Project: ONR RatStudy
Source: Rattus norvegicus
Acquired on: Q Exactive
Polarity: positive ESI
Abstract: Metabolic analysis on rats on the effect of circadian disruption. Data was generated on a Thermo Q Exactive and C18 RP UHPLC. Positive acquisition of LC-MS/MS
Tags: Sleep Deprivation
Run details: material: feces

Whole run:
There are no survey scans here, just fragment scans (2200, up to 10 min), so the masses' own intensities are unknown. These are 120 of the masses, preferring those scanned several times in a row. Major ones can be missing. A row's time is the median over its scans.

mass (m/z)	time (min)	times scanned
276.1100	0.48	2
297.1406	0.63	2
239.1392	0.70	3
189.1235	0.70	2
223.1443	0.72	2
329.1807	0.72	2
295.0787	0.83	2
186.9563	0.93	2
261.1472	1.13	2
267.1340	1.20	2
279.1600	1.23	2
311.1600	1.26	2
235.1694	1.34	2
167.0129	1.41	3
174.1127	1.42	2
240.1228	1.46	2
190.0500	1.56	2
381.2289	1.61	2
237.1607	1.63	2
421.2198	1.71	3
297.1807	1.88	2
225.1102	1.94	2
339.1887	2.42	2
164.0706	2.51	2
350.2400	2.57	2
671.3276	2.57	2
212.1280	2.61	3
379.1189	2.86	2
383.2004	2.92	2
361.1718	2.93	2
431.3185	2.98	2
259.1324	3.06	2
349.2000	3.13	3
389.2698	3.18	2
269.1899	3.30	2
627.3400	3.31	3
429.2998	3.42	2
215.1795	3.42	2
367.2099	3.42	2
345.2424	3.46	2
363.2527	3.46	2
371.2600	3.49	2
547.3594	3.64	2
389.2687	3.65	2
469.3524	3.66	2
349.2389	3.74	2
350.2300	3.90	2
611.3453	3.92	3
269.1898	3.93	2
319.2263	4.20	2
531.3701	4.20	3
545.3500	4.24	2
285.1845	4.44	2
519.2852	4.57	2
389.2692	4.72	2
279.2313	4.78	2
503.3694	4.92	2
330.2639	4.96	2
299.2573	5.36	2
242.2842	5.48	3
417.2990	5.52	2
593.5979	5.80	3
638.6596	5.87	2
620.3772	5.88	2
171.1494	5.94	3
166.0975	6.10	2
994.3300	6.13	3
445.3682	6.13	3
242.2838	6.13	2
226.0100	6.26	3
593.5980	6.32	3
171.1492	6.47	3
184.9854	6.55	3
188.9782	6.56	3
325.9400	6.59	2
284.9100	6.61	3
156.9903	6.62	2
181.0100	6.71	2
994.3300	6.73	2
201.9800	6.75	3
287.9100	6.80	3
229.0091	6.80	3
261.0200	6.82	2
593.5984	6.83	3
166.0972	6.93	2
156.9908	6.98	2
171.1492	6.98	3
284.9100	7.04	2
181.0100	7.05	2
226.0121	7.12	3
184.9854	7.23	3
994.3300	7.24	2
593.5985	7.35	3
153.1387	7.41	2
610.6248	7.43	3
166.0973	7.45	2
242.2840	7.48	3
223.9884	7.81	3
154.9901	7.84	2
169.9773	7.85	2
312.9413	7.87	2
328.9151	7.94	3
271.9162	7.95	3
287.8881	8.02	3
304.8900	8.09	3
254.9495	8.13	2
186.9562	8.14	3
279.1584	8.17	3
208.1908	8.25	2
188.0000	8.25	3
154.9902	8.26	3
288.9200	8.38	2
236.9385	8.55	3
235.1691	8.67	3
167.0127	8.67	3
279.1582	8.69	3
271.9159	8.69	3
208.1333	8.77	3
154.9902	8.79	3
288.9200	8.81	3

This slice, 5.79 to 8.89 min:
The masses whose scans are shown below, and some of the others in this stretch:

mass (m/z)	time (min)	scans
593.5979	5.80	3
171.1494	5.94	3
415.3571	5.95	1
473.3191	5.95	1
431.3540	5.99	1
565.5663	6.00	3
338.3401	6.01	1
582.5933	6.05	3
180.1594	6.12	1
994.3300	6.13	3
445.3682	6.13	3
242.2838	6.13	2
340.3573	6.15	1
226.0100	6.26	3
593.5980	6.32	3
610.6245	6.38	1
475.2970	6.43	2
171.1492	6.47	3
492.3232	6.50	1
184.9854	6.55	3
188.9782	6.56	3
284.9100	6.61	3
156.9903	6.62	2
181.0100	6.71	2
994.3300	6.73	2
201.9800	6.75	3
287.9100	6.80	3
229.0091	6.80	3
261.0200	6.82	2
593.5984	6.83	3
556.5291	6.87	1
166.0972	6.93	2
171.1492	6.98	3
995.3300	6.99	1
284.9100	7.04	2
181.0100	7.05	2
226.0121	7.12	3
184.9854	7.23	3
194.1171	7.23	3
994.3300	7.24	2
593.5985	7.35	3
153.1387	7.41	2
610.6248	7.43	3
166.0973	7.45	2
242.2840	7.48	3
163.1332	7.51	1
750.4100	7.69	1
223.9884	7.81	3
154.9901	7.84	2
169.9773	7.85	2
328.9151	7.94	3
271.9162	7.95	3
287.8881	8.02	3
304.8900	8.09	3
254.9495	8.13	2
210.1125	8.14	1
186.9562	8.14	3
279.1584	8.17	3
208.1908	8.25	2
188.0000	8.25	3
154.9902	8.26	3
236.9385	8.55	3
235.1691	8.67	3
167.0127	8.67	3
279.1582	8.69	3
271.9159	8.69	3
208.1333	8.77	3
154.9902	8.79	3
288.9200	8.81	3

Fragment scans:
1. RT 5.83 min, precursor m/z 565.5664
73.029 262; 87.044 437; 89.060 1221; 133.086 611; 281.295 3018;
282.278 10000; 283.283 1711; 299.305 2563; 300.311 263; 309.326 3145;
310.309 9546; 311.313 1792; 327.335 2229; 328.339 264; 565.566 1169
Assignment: Likely N-[2-(hexadecanoylamino)ethyl]octadecanamide, CCCCCCCCCCCCCCCCCC(=O)NCCNC(=O)CCCCCCCCCCCCCCC or a close isomer (C36H72N2O2, [M+H]+).
Peak assignments:
- 87.044 = C4H7O2+
- 281.295 = C18H37N2+
- 282.278 = C18H36NO+
- 299.305 = C18H39N2O+
- 309.326 = C20H41N2+
- 310.309 = C20H40NO+
- 327.335 = C20H43N2O+
- 565.566 = precursor

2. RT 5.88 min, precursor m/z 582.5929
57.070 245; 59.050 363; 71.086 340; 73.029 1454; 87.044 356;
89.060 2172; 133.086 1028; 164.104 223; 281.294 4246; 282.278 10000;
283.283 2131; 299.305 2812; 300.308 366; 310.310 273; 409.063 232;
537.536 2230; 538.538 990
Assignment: Tentative composition C36H76N3O2+.
Peak assignments:
- 73.029 = C3H5O2+
- 281.294 = C18H37N2+
- 282.278 = C18H36NO+
- 299.305 = C18H39N2O+
- 537.536 = C34H69N2O2+ (loss of C2H7N)
Possible structures for C36H72N2O2 [M+NH4]+ (probability):
- N-[2-(hexadecanoylamino)ethyl]octadecanamide, CCCCCCCCCCCCCCCCCC(=O)NCCNC(=O)CCCCCCCCCCCCCCC (0.16)
- something else (0.84)

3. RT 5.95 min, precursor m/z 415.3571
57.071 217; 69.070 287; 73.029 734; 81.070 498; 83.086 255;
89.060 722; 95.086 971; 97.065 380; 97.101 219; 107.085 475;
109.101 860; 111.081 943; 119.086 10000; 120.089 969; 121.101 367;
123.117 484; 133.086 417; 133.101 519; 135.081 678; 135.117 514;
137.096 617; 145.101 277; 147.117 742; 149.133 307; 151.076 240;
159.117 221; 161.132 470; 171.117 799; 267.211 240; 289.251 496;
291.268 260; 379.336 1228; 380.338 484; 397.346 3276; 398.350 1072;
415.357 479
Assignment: The ion is C28H47O2+.
Peak assignments:
- 73.029 = C3H5O2+
- 81.070 = C6H9+
- 95.086 = C7H11+
- 107.085 = C8H11+
- 109.101 = C8H13+
- 111.081 = C7H11O+
- 119.086 = C9H11+
- 123.117 = C9H15+
- 133.101 = C10H13+
- 135.081 = C9H11O+
- 135.117 = C10H15+
- 137.096 = C9H13O+
- 147.117 = C11H15+
- 161.132 = C12H17+
- 171.117 = C13H15+
- 289.251 = C20H33O+ (loss of C8H14O)
- 379.336 = C28H43+ (loss of 2 H2O)
- 397.346 = C28H45O+ (loss of H2O)
- 415.357 = precursor

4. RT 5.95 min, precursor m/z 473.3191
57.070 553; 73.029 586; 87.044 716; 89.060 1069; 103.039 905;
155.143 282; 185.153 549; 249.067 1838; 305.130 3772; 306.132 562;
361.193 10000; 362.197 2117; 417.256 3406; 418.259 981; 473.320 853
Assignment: Ion C29H46O3P+, likely [M+H]+ of C29H45O3P; structure open. Class: Benzene and substituted derivatives.
Peak assignments:
- 57.070 = C4H9+
- 249.067 = C13H14O3P+
- 305.130 = C17H22O3P+ (loss of C12H24)
- 361.193 = C21H30O3P+ (loss of C8H16)
- 417.256 = C25H38O3P+ (loss of C4H8)
- 473.320 = precursor
Possible structures for C29H45O3P [M+H]+ (probability):
- CC(C)(C)c1ccc(OP(C)(=O)Oc2ccc(C(C)(C)C)cc2C(C)(C)C)c(C(C)(C)C)c1 (0.25)
- bis(2,4-ditert-butylphenyl) methyl phosphite, COP(Oc1ccc(C(C)(C)C)cc1C(C)(C)C)Oc1ccc(C(C)(C)C)cc1C(C)(C)C (0.14)
- Cc1cc(C(C)(C)C)c(OP(O)Oc2ccc(C(C)(C)C)cc2C(C)(C)C)c(C(C)(C)C)c1 (0.11)
- something else (0.50)

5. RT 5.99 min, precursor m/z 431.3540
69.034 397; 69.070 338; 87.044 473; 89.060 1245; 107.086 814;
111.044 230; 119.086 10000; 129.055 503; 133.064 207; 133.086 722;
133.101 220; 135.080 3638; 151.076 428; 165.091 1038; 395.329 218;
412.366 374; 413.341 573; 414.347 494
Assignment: Level 3: related to the [M+H-2H2O]+ ion of a known compound, CCC1C(O)C2C(CC(O)C3(C)C(C(C)CC(C)C(=O)O)CCC23)C2(C)CCC(O)CC12, with +CH4 (+16.0313 Da). Ion formula C28H47O3+. The formula is firmer than the structure.
Peak assignments:
- 69.034 = C4H5O+
- 107.086 = C8H11+
- 119.086 = C9H11+
- 129.055 = C6H9O3+
- 133.064 = C9H9O+
- 133.101 = C10H13+
- 135.080 = C9H11O+
- 413.341 = C28H45O2+ (loss of H2O)

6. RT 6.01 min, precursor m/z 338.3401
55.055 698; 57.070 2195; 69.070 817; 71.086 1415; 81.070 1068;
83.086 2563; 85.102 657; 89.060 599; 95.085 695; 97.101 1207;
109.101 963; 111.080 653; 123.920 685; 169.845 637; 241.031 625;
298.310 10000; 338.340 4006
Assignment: The ion is C22H44NO+.
Peak assignments:
- 55.055 = C4H7+
- 57.070 = C4H9+
- 69.070 = C5H9+
- 71.086 = C5H11+
- 81.070 = C6H9+
- 83.086 = C6H11+
- 85.102 = C6H13+
- 95.085 = C7H11+
- 97.101 = C7H13+
- 109.101 = C8H13+
- 111.080 = C7H11O+
- 298.310 = C19H40NO+ (loss of C3H4)
- 338.340 = precursor

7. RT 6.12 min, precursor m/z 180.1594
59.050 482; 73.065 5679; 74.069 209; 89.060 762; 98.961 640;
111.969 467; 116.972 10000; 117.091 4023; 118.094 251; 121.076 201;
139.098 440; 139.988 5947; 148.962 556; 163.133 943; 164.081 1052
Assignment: The ion is C8H22NO3+. Much of the strong signal is not assigned to this ion.

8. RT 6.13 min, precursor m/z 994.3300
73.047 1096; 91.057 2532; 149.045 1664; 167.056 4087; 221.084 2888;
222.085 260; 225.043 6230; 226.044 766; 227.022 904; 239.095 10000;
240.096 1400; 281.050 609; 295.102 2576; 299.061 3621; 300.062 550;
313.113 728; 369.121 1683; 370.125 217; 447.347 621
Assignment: Likely siloxane background ion.

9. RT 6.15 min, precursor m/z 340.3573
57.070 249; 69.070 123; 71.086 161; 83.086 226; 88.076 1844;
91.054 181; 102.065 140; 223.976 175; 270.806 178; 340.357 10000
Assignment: Ion C22H46NO+, likely [M+H]+ of C22H45NO; structure open.
Peak assignments:
- 57.070 = C4H9+
- 69.070 = C5H9+
- 71.086 = C5H11+
- 83.086 = C6H11+
- 88.076 = C4H10NO+
- 340.357 = precursor

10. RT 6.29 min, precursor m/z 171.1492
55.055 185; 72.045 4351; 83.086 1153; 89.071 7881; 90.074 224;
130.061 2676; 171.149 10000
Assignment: Ion C9H19N2O+, likely [M+H]+ of C9H18N2O; structure open.
Peak assignments:
- 72.045 = C3H6NO+ (loss of C6H13N)
- 83.086 = C6H11+ (loss of C3H8N2O)
- 89.071 = C3H9N2O+ (loss of C6H10)
- 171.149 = precursor
Possible structures for C9H18N2O [M+H]+ (probability):
- 3-Cyclohexyl-1,1-dimethylurea, CN(C)C(=O)NC1CCCCC1 (0.10)
- something else (0.90)

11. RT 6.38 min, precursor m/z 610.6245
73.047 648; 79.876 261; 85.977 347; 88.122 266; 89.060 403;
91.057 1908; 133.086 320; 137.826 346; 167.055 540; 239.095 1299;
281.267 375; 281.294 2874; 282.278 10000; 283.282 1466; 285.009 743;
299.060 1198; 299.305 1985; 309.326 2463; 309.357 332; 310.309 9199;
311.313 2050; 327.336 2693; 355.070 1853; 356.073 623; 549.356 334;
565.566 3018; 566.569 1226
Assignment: The ion is C38H80N3O2+. Another ion of the same compound would help confirm this.
Peak assignments:
- 281.294 = C18H37N2+
- 282.278 = C18H36NO+
- 299.305 = C18H39N2O+
- 309.326 = C20H41N2+
- 310.309 = C20H40NO+
- 327.336 = C20H43N2O+
- 565.566 = C36H73N2O2+ (loss of C2H7N)

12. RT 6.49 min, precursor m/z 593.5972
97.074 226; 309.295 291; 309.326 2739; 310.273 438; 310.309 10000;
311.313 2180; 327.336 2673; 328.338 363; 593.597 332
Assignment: Likely CCCCCCCCCCCCCCCCCC(=O)NCCNC(=O)CCCCCCCCCCCCCCCCC or a close isomer (C38H76N2O2, [M+H]+).
Peak assignments:
- 309.326 = C20H41N2+
- 310.273 = C19H36NO2+
- 310.309 = C20H40NO+
- 327.336 = C20H43N2O+
- 593.597 = precursor

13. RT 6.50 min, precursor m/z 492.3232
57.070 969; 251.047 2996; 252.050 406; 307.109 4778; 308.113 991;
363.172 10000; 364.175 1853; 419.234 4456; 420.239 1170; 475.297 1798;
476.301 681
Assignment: Tentatively bis(2,4-ditert-butylphenyl) hydrogen phosphate, CC(C)(C)c1ccc(OP(=O)(O)Oc2ccc(C(C)(C)C)cc2C(C)(C)C)c(C(C)(C)C)c1 (C28H43O4P, [M+NH4]+). Class: Organic phosphoric acids and derivatives.
Peak assignments:
- 57.070 = C4H9+
- 251.047 = C12H12O4P+
- 307.109 = C16H20O4P+ (loss of C12H27N)
- 363.172 = C20H28O4P+ (loss of C8H19N)
- 419.234 = C24H36O4P+ (loss of C4H11N)
- 475.297 = C28H44O4P+ (loss of NH3)
Possible structures for C28H43O4P [M+NH4]+ (probability):
- bis(2,4-ditert-butylphenyl) hydrogen phosphate, CC(C)(C)c1ccc(OP(=O)(O)Oc2ccc(C(C)(C)C)cc2C(C)(C)C)c(C(C)(C)C)c1 (0.64)
- bis(2,6-ditert-butylphenyl) hydrogen phosphate, CC(C)(C)c1cccc(C(C)(C)C)c1OP(=O)(O)Oc1c(C(C)(C)C)cccc1C(C)(C)C (0.04)
- bis(3,5-ditert-butylphenyl) hydrogen phosphate, CC(C)(C)c1cc(OP(=O)(O)Oc2cc(C(C)(C)C)cc(C(C)(C)C)c2)cc(C(C)(C)C)c1 (0.03)
- something else (0.29)

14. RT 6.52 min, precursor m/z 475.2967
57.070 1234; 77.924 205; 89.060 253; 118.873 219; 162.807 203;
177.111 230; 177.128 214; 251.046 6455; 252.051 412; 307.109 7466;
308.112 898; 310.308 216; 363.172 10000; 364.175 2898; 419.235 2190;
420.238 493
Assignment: Appears at about the same time as scan 13, and together they fit one molecule, C28H43O4P, as [M+NH4]+ there and [M+H]+ here. So this ion is probably C28H44O4P+.
Peak assignments:
- 57.070 = C4H9+
- 251.046 = C12H12O4P+
- 307.109 = C16H20O4P+ (loss of C12H24)
- 363.172 = C20H28O4P+ (loss of C8H16)
- 419.235 = C24H36O4P+ (loss of C4H8)

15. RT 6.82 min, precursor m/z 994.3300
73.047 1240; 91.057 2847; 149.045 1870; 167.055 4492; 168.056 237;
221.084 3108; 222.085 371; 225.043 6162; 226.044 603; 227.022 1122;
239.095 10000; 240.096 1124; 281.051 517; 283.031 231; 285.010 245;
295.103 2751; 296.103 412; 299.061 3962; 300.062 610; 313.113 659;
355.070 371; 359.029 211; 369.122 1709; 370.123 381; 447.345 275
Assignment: Likely siloxane background ion.

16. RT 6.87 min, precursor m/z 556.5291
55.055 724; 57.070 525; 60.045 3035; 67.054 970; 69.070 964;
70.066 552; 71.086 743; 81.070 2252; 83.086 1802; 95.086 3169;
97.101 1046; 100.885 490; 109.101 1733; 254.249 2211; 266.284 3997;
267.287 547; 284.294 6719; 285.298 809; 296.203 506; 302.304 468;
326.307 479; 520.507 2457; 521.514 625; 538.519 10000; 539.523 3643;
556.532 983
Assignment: Ion C34H70NO4+, likely [M+H]+ of C34H69NO4; structure open.
Peak assignments:
- 55.055 = C4H7+
- 57.070 = C4H9+
- 60.045 = C2H6NO+
- 67.054 = C5H7+
- 69.070 = C5H9+
- 70.066 = C4H8N+
- 71.086 = C5H11+
- 81.070 = C6H9+
- 83.086 = C6H11+
- 95.086 = C7H11+
- 97.101 = C7H13+
- 109.101 = C8H13+
- 254.249 = C16H32NO+
- 266.284 = C18H36N+
- 284.294 = C18H38NO+
- 302.304 = C18H40NO2+
- 326.307 = C20H40NO2+
- 520.507 = C34H66NO2+ (loss of 2 H2O)
- 538.519 = C34H68NO3+ (loss of H2O)
- 556.532 = precursor

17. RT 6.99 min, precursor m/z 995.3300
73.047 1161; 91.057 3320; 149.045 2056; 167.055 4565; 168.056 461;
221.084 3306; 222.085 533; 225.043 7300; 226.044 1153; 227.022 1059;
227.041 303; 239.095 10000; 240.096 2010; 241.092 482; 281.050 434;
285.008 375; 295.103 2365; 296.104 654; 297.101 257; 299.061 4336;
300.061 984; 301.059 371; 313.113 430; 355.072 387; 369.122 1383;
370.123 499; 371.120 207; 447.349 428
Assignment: Likely siloxane background ion.

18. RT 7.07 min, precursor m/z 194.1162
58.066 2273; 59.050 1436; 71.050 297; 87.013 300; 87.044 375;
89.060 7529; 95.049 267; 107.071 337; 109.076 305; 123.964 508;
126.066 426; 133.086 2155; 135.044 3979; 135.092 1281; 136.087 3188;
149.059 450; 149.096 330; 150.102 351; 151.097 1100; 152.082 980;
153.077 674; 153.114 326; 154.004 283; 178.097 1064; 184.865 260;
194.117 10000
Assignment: The ion is C11H16NO2+.
Peak assignments:
- 58.066 = C3H8N+ (loss of C8H8O2)
- 59.050 = C3H7O+ (loss of C8H9NO)
- 87.044 = C4H7O2+ (loss of C7H9N)
- 135.044 = C8H7O2+ (loss of C3H9N)
- 149.059 = C9H9O2+ (loss of C2H7N)
- 149.096 = C10H13O+ (loss of CH3NO)
- 194.117 = precursor
Possible structures for C11H16NO2 [M]+ (probability):
- (4-carboxyphenyl)methyl-trimethylazanium, C[N+](C)(C)Cc1ccc(C(=O)O)cc1 (0.41)
- something else (0.59)

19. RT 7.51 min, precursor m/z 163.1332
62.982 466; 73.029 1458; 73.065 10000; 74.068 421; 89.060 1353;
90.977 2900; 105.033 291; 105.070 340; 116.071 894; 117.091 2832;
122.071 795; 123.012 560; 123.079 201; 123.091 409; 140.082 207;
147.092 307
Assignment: Tentatively Diethylene glycol diethyl ether, CCOCCOCCOCC (C8H18O3, [M+H]+).
Peak assignments:
- 73.029 = C3H5O2+
- 73.065 = C4H9O+ (loss of C4H10O2)
- 89.060 = C4H9O2+ (loss of C4H10O)
- 117.091 = C6H13O2+ (loss of C2H6O)
Possible structures for C8H18O3 [M+H]+ (probability):
- Diethylene glycol diethyl ether, CCOCCOCCOCC (0.69)
- something else (0.31)

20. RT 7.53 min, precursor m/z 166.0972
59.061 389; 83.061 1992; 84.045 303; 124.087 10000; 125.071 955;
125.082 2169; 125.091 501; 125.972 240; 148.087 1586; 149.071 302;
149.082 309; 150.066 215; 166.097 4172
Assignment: The ion is C8H12N3O+.
Peak assignments:
- 83.061 = C4H7N2+ (loss of C4H5NO)
- 124.087 = C6H10N3+ (loss of C2H2O)
- 125.071 = C6H9N2O+ (loss of C2H3N)
- 148.087 = C8H10N3+ (loss of H2O)
- 166.097 = precursor

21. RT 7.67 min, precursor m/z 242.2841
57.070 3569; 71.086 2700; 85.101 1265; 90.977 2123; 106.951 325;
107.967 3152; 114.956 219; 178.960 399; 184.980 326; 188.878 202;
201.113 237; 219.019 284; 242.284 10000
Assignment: The ion is C16H36N+.
Peak assignments:
- 57.070 = C4H9+ (loss of C12H27N)
- 71.086 = C5H11+ (loss of C11H25N)
- 85.101 = C6H13+ (loss of C10H23N)
- 242.284 = precursor

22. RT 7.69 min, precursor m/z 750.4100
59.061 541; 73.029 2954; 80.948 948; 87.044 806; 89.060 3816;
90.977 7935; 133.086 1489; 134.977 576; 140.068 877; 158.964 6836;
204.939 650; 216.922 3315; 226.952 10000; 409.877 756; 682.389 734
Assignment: By mass alone: 89.060 C4H9O2+, 87.044 C4H7O2+, 73.029 C3H5O2+, 59.061 C2H7N2+. Often a marker: 89.060 (polyethylene glycol unit); isomers are possible. Formula: undetermined. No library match.

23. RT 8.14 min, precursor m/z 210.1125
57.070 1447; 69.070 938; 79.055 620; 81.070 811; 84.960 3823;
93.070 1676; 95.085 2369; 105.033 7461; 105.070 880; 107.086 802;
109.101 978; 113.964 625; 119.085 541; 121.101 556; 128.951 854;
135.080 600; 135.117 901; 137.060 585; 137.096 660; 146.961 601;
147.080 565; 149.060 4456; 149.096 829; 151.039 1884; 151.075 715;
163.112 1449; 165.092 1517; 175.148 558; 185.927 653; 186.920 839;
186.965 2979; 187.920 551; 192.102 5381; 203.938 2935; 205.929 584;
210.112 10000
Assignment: [M+H]+ of C11H15NO3; a weak lead is N,N-bis(2-hydroxyethyl)benzamide, O=C(c1ccccc1)N(CCO)CCO or something close to it.
Peak assignments:
- 57.070 = C4H9+ (loss of C7H7NO3)
- 69.070 = C5H9+ (loss of C6H7NO3)
- 79.055 = C6H7+ (loss of C5H9NO3)
- 81.070 = C6H9+ (loss of C5H7NO3)
- 93.070 = C7H9+ (loss of C4H7NO3)
- 95.085 = C7H11+ (loss of C4H5NO3)
- 105.033 = C7H5O+ (loss of C4H11NO2)
- 105.070 = C8H9+ (loss of C3H7NO3)
- 107.086 = C8H11+ (loss of C3H5NO3)
- 109.101 = C8H13+ (loss of C3H3NO3)
- 119.085 = C9H11+ (loss of C2H5NO3)
- 121.101 = C9H13+ (loss of C2H3NO3)
- 135.080 = C9H11O+ (loss of C2H5NO2)
- 135.117 = C10H15+ (loss of CHNO3)
- 137.060 = C8H9O2+ (loss of C3H7NO)
- 137.096 = C9H13O+ (loss of C2H3NO2)
- 147.080 = C10H11O+ (loss of CH5NO2)
- 149.060 = C9H9O2+ (loss of C2H7NO)
- 149.096 = C10H13O+ (loss of CH3NO2)
- 151.039 = C8H7O3+ (loss of C3H9N)
- 151.075 = C9H11O2+ (loss of C2H5NO)
- 165.092 = C10H13O2+ (loss of CH3NO)
- 192.102 = C11H14NO2+ (loss of H2O)
- 210.112 = precursor
Possible structures for C11H15NO3 [M+H]+ (probability):
- N,N-bis(2-hydroxyethyl)benzamide, O=C(c1ccccc1)N(CCO)CCO (0.46)
- something else (0.54)

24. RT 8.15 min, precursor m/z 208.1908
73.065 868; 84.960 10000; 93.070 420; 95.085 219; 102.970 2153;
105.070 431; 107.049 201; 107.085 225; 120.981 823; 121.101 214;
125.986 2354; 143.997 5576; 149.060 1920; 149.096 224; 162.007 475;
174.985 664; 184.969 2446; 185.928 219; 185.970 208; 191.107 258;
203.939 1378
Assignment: Tentative composition C10H26NO3+. This spectrum alone may not be enough to confirm it. Much of the strong signal is not assigned to this ion.

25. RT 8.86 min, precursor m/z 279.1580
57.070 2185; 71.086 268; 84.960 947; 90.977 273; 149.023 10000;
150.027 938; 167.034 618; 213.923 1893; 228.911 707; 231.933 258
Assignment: Ion C16H23O4+, likely [M+H]+ of C16H22O4; structure open.
Peak assignments:
- 57.070 = C4H9+
- 149.023 = C8H5O3+ (loss of C8H18O)
- 167.034 = C8H7O4+ (loss of C8H16)

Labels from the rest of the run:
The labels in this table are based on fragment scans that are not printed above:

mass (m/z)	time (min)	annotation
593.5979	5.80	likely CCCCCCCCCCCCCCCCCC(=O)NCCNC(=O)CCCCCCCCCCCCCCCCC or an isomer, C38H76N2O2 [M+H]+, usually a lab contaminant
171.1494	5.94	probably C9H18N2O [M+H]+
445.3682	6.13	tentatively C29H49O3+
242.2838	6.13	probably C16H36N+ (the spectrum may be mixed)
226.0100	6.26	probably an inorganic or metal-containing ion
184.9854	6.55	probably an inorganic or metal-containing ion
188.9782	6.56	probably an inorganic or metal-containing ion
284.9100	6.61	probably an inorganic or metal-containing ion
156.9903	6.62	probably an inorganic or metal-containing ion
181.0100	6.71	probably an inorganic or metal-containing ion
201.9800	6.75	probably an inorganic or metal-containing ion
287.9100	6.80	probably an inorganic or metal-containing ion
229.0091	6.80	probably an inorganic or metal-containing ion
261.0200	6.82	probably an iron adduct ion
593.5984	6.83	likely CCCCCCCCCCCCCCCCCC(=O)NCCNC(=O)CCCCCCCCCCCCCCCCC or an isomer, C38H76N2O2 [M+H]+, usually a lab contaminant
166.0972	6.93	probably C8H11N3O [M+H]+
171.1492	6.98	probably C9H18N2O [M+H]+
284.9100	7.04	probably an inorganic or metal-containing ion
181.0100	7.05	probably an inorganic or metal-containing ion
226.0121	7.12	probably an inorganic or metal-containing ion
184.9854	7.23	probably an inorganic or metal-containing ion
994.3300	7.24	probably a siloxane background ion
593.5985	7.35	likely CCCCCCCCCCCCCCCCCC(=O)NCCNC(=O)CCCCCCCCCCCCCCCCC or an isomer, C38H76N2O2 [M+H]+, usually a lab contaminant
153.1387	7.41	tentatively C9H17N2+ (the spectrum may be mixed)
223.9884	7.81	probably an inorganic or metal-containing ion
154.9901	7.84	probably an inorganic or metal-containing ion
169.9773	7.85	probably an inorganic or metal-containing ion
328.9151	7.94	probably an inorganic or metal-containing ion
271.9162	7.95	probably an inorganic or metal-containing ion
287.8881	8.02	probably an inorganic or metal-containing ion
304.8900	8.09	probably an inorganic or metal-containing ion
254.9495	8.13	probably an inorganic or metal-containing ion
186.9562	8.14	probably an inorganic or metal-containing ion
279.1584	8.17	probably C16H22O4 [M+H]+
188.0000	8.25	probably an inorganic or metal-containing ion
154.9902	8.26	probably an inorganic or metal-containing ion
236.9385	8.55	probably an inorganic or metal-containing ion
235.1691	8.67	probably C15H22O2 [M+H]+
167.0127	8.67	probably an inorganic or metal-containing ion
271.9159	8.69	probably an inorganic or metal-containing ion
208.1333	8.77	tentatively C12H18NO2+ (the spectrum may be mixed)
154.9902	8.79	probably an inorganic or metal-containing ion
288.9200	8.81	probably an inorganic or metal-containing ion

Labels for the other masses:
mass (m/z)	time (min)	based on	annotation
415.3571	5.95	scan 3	C28H47O2+
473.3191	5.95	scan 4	probably C29H45O3P [M+H]+
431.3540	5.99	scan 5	C28H47O3+
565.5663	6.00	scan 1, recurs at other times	likely N-[2-(hexadecanoylamino)ethyl]octadecanamide or an isomer, C36H72N2O2 [M+H]+, usually a lab contaminant (perhaps background, or a peak's tail)
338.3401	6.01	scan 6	C22H44NO+
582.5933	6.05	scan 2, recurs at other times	tentatively C36H76N3O2+ (perhaps background, or a peak's tail)
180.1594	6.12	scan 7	probably C8H22NO3+ (the spectrum may be mixed)
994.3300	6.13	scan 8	probably a siloxane background ion
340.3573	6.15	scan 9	probably C22H45NO [M+H]+
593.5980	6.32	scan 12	likely CCCCCCCCCCCCCCCCCC(=O)NCCNC(=O)CCCCCCCCCCCCCCCCC or an isomer, C38H76N2O2 [M+H]+, usually a lab contaminant
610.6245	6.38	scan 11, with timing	probably [M+NH4]+ of the molecule that gives 593.5980 (C38H76N2O2), usually a lab contaminant
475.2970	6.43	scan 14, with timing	probably [M+H]+ of the molecule that gives 492.3232 (C28H43O4P), usually a lab contaminant
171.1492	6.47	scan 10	probably C9H18N2O [M+H]+
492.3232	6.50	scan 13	tentatively bis(2,4-ditert-butylphenyl) hydrogen phosphate, C28H43O4P [M+NH4]+, usually a lab contaminant
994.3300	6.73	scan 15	probably a siloxane background ion
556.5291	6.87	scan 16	probably C34H69NO4 [M+H]+
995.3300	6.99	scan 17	probably a siloxane background ion
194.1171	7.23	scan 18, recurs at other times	C11H16NO2+ (perhaps background, or a peak's tail)
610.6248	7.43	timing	probably [M+NH4]+ of the molecule that gives 593.5985 (C38H76N2O2), usually a lab contaminant
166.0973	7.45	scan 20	C8H12N3O+
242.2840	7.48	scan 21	C16H36N+
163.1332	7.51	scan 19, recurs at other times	tentatively Diethylene glycol diethyl ether, C8H18O3 [M+H]+, usually a lab contaminant (perhaps background, or a peak's tail)
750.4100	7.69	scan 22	unknown
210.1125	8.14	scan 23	tentatively N,N-bis(2-hydroxyethyl)benzamide or an isomer, C11H15NO3 [M+H]+, usually a lab contaminant
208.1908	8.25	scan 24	tentatively C10H26NO3+ (the spectrum may be mixed)
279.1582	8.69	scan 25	probably C16H22O4 [M+H]+

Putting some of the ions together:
- At 6.32 min, 2 masses probably come from one molecule, likely CCCCCCCCCCCCCCCCCC(=O)NCCNC(=O)CCCCCCCCCCCCCCCCC or an isomer (C38H76N2O2), usually a lab contaminant: 593.5980 [M+H]+ and 610.6245 [M+NH4]+.
- At 6.50 min, 2 masses probably come from one molecule, tentatively bis(2,4-ditert-butylphenyl) hydrogen phosphate (C28H43O4P), usually a lab contaminant: 492.3232 [M+NH4]+ and 475.2970 [M+H]+.
- At 7.35 min, 2 masses probably come from one molecule, likely CCCCCCCCCCCCCCCCCC(=O)NCCNC(=O)CCCCCCCCCCCCCCCCC or an isomer (C38H76N2O2), usually a lab contaminant: 593.5985 [M+H]+ and 610.6248 [M+NH4]+.